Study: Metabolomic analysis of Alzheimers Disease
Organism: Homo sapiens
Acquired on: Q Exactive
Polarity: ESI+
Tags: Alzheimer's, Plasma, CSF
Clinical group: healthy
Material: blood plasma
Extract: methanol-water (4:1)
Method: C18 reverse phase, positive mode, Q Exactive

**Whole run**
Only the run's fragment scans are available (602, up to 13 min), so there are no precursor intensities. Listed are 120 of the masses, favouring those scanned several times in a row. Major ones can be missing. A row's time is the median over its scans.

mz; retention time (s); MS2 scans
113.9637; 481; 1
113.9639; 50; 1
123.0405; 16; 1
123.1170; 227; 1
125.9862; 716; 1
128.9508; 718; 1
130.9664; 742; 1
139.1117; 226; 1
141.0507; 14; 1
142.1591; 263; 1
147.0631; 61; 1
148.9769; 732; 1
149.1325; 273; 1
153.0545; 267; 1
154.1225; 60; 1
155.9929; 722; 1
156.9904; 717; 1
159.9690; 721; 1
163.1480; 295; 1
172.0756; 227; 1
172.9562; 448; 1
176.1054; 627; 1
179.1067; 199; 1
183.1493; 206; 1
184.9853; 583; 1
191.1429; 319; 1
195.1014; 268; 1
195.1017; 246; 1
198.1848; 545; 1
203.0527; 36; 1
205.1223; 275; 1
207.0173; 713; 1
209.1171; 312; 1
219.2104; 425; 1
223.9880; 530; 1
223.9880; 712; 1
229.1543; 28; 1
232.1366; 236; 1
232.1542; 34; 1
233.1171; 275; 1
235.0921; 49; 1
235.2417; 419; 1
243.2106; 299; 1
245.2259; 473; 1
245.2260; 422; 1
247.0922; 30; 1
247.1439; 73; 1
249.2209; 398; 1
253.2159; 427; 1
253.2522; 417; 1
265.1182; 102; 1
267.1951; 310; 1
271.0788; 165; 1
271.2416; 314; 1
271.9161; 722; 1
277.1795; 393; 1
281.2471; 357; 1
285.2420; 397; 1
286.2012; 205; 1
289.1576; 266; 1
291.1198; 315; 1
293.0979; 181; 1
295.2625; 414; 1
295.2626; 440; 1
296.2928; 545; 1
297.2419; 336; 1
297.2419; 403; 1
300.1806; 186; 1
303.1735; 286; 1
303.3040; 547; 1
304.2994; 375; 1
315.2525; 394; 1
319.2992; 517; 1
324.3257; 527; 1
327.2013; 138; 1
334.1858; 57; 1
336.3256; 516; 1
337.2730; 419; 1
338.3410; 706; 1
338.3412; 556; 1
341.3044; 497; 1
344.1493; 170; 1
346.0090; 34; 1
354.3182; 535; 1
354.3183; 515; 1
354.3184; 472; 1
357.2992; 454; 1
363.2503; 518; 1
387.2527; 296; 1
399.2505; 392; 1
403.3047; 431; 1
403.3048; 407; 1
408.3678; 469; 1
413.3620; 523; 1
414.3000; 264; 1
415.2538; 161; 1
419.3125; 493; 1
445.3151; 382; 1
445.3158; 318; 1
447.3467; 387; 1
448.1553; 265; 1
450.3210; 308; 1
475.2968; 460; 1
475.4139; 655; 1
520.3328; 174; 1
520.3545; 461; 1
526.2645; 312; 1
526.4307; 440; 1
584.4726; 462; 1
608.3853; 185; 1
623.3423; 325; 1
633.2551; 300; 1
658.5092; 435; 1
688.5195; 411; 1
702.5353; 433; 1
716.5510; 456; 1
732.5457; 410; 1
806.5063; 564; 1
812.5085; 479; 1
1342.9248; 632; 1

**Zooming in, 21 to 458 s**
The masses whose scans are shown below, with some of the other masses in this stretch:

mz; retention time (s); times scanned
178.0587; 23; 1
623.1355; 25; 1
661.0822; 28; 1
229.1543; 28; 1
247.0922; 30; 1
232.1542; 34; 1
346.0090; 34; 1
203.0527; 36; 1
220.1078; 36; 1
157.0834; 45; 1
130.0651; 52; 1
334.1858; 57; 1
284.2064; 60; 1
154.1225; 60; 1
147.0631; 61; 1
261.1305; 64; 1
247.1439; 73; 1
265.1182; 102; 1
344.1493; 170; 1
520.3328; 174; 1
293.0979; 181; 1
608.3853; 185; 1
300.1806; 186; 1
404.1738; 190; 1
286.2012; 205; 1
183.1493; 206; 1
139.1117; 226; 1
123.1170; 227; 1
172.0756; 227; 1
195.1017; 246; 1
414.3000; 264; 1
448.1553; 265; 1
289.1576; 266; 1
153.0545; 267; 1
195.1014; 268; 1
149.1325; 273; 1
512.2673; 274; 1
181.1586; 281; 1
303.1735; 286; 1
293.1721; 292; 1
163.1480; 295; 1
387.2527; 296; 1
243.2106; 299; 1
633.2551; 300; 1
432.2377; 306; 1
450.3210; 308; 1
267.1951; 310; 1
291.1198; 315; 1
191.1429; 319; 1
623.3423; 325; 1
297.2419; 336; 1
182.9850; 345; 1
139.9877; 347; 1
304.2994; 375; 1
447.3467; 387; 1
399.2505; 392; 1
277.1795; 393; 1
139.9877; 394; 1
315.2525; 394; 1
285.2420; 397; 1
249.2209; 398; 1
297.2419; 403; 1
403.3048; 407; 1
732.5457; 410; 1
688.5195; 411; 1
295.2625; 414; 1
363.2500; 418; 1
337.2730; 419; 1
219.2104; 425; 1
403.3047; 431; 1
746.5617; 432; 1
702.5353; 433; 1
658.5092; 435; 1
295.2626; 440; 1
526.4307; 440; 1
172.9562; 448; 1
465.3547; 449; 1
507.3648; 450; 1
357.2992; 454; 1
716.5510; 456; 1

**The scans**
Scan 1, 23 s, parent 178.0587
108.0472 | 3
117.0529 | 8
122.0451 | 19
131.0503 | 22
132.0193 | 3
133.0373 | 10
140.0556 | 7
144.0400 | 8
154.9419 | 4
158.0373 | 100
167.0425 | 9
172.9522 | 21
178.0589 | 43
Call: The ion is C6H9N3NaO2+. Much of the strong signal is not assigned to this ion.

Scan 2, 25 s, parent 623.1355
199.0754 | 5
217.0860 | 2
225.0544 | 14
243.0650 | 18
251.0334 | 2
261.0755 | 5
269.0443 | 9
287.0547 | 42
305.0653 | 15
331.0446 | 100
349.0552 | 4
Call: Candidate ion formulas, none certain: C26H27N2O16+, score 0.22. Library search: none.

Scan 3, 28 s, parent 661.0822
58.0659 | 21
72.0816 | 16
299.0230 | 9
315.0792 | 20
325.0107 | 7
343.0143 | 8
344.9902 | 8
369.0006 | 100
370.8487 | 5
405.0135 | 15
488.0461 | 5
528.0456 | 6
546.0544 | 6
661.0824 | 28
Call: Fragments with one fitting formula: 72.0816 C4H10N+, 58.0659 C3H8N+. No formula scored well. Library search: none.

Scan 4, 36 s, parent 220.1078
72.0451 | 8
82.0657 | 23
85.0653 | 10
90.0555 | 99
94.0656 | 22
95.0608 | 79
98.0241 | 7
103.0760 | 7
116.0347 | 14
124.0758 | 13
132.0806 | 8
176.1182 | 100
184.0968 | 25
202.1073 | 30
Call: C11H14N3O2+; most likely C11H13N3O2 as [M+H]+. No structure assigned. Confidence 0.81.
Peak formulas, by exact mass:
- m/z 72.0451 C3H6NO+
- m/z 82.0657 C5H8N+
- m/z 85.0653 C5H9O+
- m/z 90.0555 C3H8NO2+
- m/z 94.0656 C6H8N+
- m/z 95.0608 C5H7N2+
- m/z 98.0241 C4H4NO2+
- m/z 103.0760 C5H11O2+
- m/z 124.0758 C7H10NO+ loss of C4H4N2O
- m/z 132.0806 C9H10N+ loss of C2H4N2O2
- m/z 176.1182 C10H14N3+ loss of CO2

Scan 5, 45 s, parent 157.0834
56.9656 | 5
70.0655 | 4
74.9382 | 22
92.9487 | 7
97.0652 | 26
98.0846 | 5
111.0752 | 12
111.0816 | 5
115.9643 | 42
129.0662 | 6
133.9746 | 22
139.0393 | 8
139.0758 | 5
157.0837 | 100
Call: Fragments with one fitting formula: 129.0662 C5H9N2O2+. No formula scored well. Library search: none.

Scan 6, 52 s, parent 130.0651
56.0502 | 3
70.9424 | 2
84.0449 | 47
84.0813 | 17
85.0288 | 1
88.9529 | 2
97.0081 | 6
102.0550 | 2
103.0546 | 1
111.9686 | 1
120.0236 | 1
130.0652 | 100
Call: Best ion formula, uncertain: C9H8N+.

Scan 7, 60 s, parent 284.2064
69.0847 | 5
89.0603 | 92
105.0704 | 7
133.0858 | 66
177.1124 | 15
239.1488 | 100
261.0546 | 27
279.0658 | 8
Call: [M+NH4]+ of C12H26O6; best candidate, uncertain: 3,6,9,12,15-Pentaoxaheptadecan-1-ol, CCOCCOCCOCCOCCOCCO. Confidence 0.52.
Peak formulas, by exact mass:
- m/z 89.0603 C4H9O2+
- m/z 105.0704 C8H9+
- m/z 133.0858 C6H13O3+
- m/z 239.1488 C10H23O6+ loss of C2H7N
Structure candidates for C12H26O6 [M+NH4]+, most likely first:
- 3,6,9,12,15-Pentaoxaheptadecan-1-ol, CCOCCOCCOCCOCCOCCO 0.52
- not listed 0.48

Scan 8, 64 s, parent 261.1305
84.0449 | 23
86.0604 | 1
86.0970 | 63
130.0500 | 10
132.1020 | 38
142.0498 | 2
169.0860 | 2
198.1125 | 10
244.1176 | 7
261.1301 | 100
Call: Fragments with one fitting formula: 132.1020 C6H14NO2+. No formula scored well. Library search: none.

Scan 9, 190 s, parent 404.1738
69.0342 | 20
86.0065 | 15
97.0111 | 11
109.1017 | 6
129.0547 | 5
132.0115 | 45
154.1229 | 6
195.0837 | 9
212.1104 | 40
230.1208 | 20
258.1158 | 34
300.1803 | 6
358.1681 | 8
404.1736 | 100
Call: Precursor loses C6H10O4 to 258.1158. Candidate ion formulas, none certain: C18H30NO7S+, score 0.90. Under C18H30NO7S+: peaks explained: 358.1681 C17H28NO5S+, 300.1803 C15H26NO5+, 258.1158 C12H20NO3S+, 230.1208 C11H20NO2S+, 212.1104 C11H18NOS+, 195.0837 C11H15OS+, 154.1229 C9H16NO+, 132.0115 C4H6NO2S+, 129.0547 C6H9O3+, 109.1017 C8H13+, 97.0111 C5H5S+, 86.0065 C3H4NS+, 69.0342 C4H5O+. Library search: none.

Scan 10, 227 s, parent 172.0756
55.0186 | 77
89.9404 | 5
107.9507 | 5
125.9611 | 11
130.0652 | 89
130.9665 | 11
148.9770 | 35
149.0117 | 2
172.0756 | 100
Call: [M+H-H2O]+ of C11H11NO2; best candidate, uncertain: Indole-3-propionic acid, O=C(O)CCc1c[nH]c2ccccc12. Confidence 0.55.
Peak formulas, by exact mass:
- m/z 55.0186 C3H3O+
- m/z 130.0652 C9H8N+ loss of C2H2O
- m/z 172.0756 C11H10NO+ (precursor)
Structure candidates for C11H11NO2 [M+H-H2O]+, most likely first:
- Indole-3-propionic acid, O=C(O)CCc1c[nH]c2ccccc12 0.55
- not listed 0.45

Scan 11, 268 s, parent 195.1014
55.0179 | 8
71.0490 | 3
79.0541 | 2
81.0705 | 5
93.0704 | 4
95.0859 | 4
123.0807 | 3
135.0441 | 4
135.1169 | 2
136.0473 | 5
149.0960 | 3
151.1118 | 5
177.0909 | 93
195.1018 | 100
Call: C11H15O3+; most likely C11H14O3 as [M+H]+. No structure assigned. Confidence 0.87.
Peak formulas, by exact mass:
- m/z 55.0179 C3H3O+
- m/z 81.0705 C6H9+
- m/z 93.0704 C7H9+
- m/z 95.0859 C7H11+
- m/z 135.0441 C8H7O2+ loss of C3H8O
- m/z 151.1118 C10H15O+ loss of CO2
- m/z 177.0909 C11H13O2+ loss of H2O
- m/z 195.1018 C11H15O3+ (precursor)
Structure candidates for C11H14O3 [M+H]+, most likely first:
- CCCc1cc(C)c(C=CC(=O)O)o1 (in silico) 0.09
- Auxofuran, CCCc1coc2c1C(O)CCC2=O 0.07
- not listed 0.84

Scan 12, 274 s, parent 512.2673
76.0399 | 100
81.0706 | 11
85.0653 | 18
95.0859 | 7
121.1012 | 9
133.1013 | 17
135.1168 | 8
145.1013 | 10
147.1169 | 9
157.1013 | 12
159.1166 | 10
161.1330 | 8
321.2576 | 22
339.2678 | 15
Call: C26H42NO7S+; most likely C26H41NO7S as [M+H]+. No structure assigned. Confidence 0.72. Likely class: Steroids and steroid derivatives.
Peak formulas, by exact mass:
- m/z 76.0399 C2H6NO2+
- m/z 81.0706 C6H9+
- m/z 85.0653 C5H9O+
- m/z 95.0859 C7H11+
- m/z 121.1012 C9H13+
- m/z 133.1013 C10H13+
- m/z 135.1168 C10H15+
- m/z 145.1013 C11H13+
- m/z 147.1169 C11H15+
- m/z 157.1013 C12H13+
- m/z 159.1166 C12H15+
- m/z 161.1330 C12H17+
- m/z 321.2576 C24H33+
- m/z 339.2678 C24H35O+
Structure candidates, most likely first:
- CC(CCC(=O)NCC(=O)O)C1CCC2C3CC=C4CC(OS(=O)(=O)O)CCC4(C)C3CCC12C as [M+H]+ 0.27
- CC(CCC(=O)NCC(=O)O)C1CCC2C3C(O)CC4CC(OS(=O)(=O)O)CCC4(C)C3CCC12C as [M+H-H2O]+ 0.05
- not listed 0.68

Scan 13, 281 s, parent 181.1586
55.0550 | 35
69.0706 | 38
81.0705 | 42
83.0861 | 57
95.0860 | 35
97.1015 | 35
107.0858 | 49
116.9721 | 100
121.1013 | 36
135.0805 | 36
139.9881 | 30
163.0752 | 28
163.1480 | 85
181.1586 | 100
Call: The ion is C12H21O+. Confidence 1.00.
Peak formulas, by exact mass:
- m/z 55.0550 C4H7+
- m/z 69.0706 C5H9+
- m/z 81.0705 C6H9+
- m/z 83.0861 C6H11+ loss of C6H10O
- m/z 95.0860 C7H11+ loss of C5H10O
- m/z 97.1015 C7H13+ loss of C5H8O
- m/z 107.0858 C8H11+ loss of C4H10O
- m/z 121.1013 C9H13+ loss of C3H8O
- m/z 163.1480 C12H19+ loss of H2O
- m/z 181.1586 C12H21O+ (precursor)

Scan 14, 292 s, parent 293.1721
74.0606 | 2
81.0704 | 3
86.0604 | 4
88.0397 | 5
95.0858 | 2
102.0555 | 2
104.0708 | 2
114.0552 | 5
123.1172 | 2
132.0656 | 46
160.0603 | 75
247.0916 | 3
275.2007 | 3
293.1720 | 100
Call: Fragments with one fitting formula: 132.0656 C5H10NO3+, 114.0552 C5H8NO2+, 88.0397 C3H6NO2+, 86.0604 C4H8NO+. No formula scored well. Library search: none.

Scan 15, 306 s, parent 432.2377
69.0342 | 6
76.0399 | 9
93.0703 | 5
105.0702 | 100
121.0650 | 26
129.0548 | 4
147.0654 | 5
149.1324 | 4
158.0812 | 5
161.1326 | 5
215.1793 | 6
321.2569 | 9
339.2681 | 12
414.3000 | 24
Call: Fragments with one fitting formula: 121.0650 C8H9O+, 105.0702 C8H9+, 76.0399 C2H6NO2+, 69.0342 C4H5O+. Candidate ion formulas, none certain: C24H34NO6+, score 0.41. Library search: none.

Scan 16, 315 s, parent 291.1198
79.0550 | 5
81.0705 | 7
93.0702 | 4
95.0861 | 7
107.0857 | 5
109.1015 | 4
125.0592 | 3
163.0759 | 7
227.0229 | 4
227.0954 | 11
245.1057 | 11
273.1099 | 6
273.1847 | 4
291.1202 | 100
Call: C14H20NaO5+; most likely C14H20O5 as [M+Na]+. No structure assigned. This scan alone may not settle the call. Confidence 0.72.
Peak formulas, by exact mass:
- m/z 79.0550 C6H7+
- m/z 81.0705 C6H9+
- m/z 93.0702 C7H9+
- m/z 95.0861 C7H11+
- m/z 107.0857 C8H11+
- m/z 109.1015 C8H13+
- m/z 125.0592 C7H9O2+
- m/z 163.0759 C10H11O2+
- m/z 273.1099 C14H18NaO4+ loss of H2O
- m/z 291.1202 C14H20NaO5+ (precursor)

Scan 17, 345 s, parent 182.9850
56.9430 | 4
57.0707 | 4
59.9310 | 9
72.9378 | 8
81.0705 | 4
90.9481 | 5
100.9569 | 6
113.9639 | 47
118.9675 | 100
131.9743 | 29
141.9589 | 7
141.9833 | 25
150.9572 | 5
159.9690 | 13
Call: Reads as inorganic or metal-containing ion. Confidence 0.80.

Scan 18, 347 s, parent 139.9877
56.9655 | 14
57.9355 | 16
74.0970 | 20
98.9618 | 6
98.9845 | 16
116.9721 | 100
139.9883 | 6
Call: Reads as inorganic or metal-containing ion. Confidence 0.80.

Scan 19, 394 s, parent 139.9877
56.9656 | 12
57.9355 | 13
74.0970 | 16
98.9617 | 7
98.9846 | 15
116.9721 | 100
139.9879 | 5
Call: Reads as inorganic or metal-containing ion. Confidence 0.80.

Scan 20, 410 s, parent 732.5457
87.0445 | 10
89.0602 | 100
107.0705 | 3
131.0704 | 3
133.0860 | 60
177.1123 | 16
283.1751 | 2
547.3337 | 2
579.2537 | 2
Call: [M+NH4]+ of C36H74O13; a weak lead is CCCCCCCCCCCCOCCOCCOCCOCCOCCOCCOCCOCCOCCOCCOCCOCCO or something close to it. Confidence 0.52. Likely class: Organooxygen compounds.
Peak formulas, by exact mass:
- m/z 87.0445 C4H7O2+
- m/z 89.0602 C4H9O2+
- m/z 133.0860 C6H13O3+
- m/z 177.1123 C8H17O4+

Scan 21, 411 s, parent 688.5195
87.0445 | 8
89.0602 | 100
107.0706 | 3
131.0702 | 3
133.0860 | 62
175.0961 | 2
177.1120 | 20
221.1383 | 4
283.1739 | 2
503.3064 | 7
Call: C34H74NO12+; most likely C34H70O12 as [M+NH4]+. No structure assigned. Confidence 0.89. Likely class: Organooxygen compounds.
Peak formulas, by exact mass:
- m/z 87.0445 C4H7O2+
- m/z 89.0602 C4H9O2+
- m/z 133.0860 C6H13O3+
- m/z 177.1120 C8H17O4+
- m/z 503.3064 C22H47O12+
Structure candidates for C34H70O12 [M+NH4]+, most likely first:
- CCCCCCCCCCCCOCCOCCOCCOCCOCCOCCOCCOCCOCCOCCOCCO 0.36
- CCCCCCCCCCC(C)OCCOCCOCCOCCOCCOCCOCCOCCOCCOCCOCCO (in silico) 0.04
- not listed 0.60

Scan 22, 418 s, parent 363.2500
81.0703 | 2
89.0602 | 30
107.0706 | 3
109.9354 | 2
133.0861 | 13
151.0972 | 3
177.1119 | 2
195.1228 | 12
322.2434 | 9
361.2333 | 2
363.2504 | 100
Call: C20H36NaO4+; most likely C20H36O4 as [M+Na]+. No structure assigned. Confidence 0.77.
Peak formulas, by exact mass:
- m/z 81.0703 C6H9+
- m/z 107.0706 C4H11O3+
- m/z 151.0972 C6H15O4+
- m/z 363.2504 C20H36NaO4+ (precursor)
Structure candidates for C20H36O4 [M+Na]+, most likely first:
- 1,4-dioxacyclodocosane-5,22-dione, O=C1CCCCCCCCCCCCCCCCC(=O)OCCO1 0.07
- not listed 0.93

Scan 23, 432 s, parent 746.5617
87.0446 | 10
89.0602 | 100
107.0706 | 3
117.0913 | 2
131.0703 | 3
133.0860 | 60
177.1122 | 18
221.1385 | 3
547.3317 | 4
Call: Best ion formula, uncertain: C37H80NO13+. Confidence 0.66. Likely class: Organooxygen compounds.
Peak formulas, by exact mass:
- m/z 87.0446 C4H7O2+
- m/z 89.0602 C4H9O2+
- m/z 133.0860 C6H13O3+
- m/z 177.1122 C8H17O4+
Structure candidates for C37H76O13 [M+NH4]+, most likely first:
- CCCCCCCCCCCCCOCCOCCOCCOCCOCCOCCOCCOCCOCCOCCOCCOCCO 0.16
- CCCCCCCCCCCC(C)OCCOCCOCCOCCOCCOCCOCCOCCOCCOCCOCCOCCO (in silico) 0.06
- not listed 0.78

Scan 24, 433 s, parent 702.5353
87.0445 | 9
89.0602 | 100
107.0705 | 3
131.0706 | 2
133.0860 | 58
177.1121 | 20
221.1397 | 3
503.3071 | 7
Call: Best ion formula, uncertain: C35H76NO12+. Confidence 0.58.
Peak formulas, by exact mass:
- m/z 87.0445 C4H7O2+
- m/z 89.0602 C4H9O2+
- m/z 133.0860 C6H13O3+
- m/z 177.1121 C8H17O4+
- m/z 503.3071 C22H47O12+
Structure candidates for C35H72O12 [M+NH4]+, most likely first:
- CCCCCCCCCCCCCOCCOCCOCCOCCOCCOCCOCCOCCOCCOCCOCCO 0.41
- not listed 0.59

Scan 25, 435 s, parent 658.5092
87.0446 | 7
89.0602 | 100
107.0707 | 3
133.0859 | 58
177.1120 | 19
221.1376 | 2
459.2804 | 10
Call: C33H72NO11+; most likely C33H68O11 as [M+NH4]+. No structure assigned. Confidence 0.78. Likely class: Organooxygen compounds.
Peak formulas, by exact mass:
- m/z 87.0446 C4H7O2+
- m/z 89.0602 C4H9O2+
- m/z 133.0859 C6H13O3+
- m/z 177.1120 C8H17O4+
- m/z 459.2804 C20H43O11+
Structure candidates for C33H68O11 [M+NH4]+, most likely first:
- C13-Alcohol-10-ethoxylate, CCCCCCCCCCCCCOCCOCCOCCOCCOCCOCCOCCOCCOCCOCCO 0.23
- CCCCCCCCCCCC(C)OCCOCCOCCOCCOCCOCCOCCOCCOCCOCCO 0.20
- CC(C)CCCCCCCCCCOCCOCCOCCOCCOCCOCCOCCOCCOCCOCCO 0.05
- not listed 0.52

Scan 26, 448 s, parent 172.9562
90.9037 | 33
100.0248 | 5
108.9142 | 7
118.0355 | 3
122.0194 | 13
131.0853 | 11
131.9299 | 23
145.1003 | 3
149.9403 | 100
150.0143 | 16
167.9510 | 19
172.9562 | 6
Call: Reads as inorganic or metal-containing ion. Confidence 0.80.

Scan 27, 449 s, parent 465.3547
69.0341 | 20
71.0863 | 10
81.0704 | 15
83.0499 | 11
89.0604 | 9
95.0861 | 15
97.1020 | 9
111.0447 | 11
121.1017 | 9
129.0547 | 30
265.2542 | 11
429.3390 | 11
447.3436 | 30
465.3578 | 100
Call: Best ion formula, uncertain: C28H49O5+. This scan alone may not settle the call. Confidence 0.66.
Peak formulas, by exact mass:
- m/z 69.0341 C4H5O+
- m/z 71.0863 C5H11+
- m/z 81.0704 C6H9+
- m/z 83.0499 C5H7O+
- m/z 95.0861 C7H11+
- m/z 97.1020 C7H13+
- m/z 111.0447 C6H7O2+
- m/z 121.1017 C9H13+
- m/z 129.0547 C6H9O3+
- m/z 265.2542 C18H33O+
- m/z 429.3390 C28H45O3+ loss of 2 H2O
- m/z 465.3578 C28H49O5+ (precursor)

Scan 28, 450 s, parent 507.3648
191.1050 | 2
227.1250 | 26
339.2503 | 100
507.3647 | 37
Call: Candidate ion formulas, none certain: C28H52NaO6+, score 0.23. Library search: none.

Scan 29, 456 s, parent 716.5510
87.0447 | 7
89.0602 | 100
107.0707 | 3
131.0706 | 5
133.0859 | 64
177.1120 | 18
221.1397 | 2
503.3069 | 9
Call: C36H78NO12+; most likely C36H74O12 as [M+NH4]+. No structure assigned. Confidence 0.77. Likely class: Organooxygen compounds.
Peak formulas, by exact mass:
- m/z 87.0447 C4H7O2+
- m/z 89.0602 C4H9O2+
- m/z 131.0706 C6H11O3+
- m/z 133.0859 C6H13O3+
- m/z 177.1120 C8H17O4+
- m/z 503.3069 C22H47O12+
Structure candidates for C36H74O12 [M+NH4]+, most likely first:
- CCCCCCCCCCCCCCOCCOCCOCCOCCOCCOCCOCCOCCOCCOCCOCCO 0.46
- not listed 0.54

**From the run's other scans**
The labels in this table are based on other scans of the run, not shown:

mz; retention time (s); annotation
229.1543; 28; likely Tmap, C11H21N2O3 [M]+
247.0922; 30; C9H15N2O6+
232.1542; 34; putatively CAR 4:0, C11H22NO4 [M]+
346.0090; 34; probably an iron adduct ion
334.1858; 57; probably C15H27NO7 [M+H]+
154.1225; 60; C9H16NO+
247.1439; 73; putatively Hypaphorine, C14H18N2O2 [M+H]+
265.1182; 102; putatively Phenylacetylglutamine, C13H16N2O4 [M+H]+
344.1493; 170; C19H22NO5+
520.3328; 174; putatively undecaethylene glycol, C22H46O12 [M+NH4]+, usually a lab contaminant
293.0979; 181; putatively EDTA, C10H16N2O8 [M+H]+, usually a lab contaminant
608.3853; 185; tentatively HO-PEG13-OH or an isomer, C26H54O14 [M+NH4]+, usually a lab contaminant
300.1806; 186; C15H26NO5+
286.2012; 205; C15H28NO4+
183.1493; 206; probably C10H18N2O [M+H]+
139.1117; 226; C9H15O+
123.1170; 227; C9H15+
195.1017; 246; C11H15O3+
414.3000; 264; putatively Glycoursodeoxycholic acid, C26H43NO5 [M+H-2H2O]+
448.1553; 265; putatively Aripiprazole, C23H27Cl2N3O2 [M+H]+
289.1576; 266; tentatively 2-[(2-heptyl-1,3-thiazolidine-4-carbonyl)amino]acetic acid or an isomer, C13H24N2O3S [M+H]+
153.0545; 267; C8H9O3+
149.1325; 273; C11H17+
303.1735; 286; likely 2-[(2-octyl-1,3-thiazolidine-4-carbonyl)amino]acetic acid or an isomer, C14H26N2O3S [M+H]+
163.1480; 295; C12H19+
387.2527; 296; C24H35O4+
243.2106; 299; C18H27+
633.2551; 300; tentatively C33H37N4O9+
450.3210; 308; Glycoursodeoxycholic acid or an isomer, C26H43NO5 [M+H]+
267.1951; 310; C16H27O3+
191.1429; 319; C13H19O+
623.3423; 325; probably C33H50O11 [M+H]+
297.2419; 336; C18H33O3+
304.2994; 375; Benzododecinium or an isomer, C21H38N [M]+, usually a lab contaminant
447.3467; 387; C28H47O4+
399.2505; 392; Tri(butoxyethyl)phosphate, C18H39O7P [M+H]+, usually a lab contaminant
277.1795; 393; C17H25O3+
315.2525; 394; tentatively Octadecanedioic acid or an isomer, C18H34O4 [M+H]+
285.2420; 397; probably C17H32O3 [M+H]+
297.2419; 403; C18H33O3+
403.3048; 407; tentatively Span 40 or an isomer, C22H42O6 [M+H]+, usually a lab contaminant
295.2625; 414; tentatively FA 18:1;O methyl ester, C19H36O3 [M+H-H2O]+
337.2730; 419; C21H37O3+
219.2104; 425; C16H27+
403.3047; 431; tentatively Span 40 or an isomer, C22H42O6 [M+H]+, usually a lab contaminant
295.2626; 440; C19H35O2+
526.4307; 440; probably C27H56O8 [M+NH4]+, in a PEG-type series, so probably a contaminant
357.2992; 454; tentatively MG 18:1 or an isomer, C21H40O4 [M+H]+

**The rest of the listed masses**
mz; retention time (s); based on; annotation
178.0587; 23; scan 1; probably C6H9N3NaO2+ (the spectrum may be mixed)
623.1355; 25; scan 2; no label
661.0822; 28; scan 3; no label
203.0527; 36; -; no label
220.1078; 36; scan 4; probably C11H13N3O2 [M+H]+
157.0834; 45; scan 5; no label
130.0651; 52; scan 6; tentatively C9H8N+
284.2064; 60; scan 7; tentatively 3,6,9,12,15-Pentaoxaheptadecan-1-ol, C12H26O6 [M+NH4]+, usually a lab contaminant
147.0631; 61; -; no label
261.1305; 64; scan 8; no label
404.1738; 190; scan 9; no label
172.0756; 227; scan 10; tentatively Indole-3-propionic acid, C11H11NO2 [M+H-H2O]+
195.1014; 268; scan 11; probably C11H14O3 [M+H]+
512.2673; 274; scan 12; probably C26H41NO7S [M+H]+
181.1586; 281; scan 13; C12H21O+
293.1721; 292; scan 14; no label
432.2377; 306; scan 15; no label
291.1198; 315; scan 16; probably C14H20O5 [M+Na]+
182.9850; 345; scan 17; probably an inorganic or metal-containing ion
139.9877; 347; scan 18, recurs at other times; probably an inorganic or metal-containing ion (perhaps background, or a peak's tail)
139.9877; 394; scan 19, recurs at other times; probably an inorganic or metal-containing ion (perhaps background, or a peak's tail)
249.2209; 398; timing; probably [M+H-2H2O]+ of the molecule that gives 285.2420 (C17H32O3)
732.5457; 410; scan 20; tentatively CCCCCCCCCCCCOCCOCCOCCOCCOCCOCCOCCOCCOCCOCCOCCOCCO or an isomer, C36H74O13 [M+NH4]+, usually a lab contaminant
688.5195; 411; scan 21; probably C34H70O12 [M+NH4]+, in a PEG-type series, so probably a contaminant
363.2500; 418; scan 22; probably C20H36O4 [M+Na]+
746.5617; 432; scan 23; tentatively C37H80NO13+
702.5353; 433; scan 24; tentatively C35H76NO12+
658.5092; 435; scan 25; probably C33H68O11 [M+NH4]+
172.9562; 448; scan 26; probably an inorganic or metal-containing ion
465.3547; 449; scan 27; tentatively C28H49O5+
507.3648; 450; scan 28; no label
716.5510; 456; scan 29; probably C36H74O12 [M+NH4]+, in a PEG-type series, so probably a contaminant

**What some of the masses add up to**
- At 397 s, 2 masses probably come from one molecule, C17H32O3: 285.2420 [M+H]+ and 249.2209 [M+H-2H2O]+.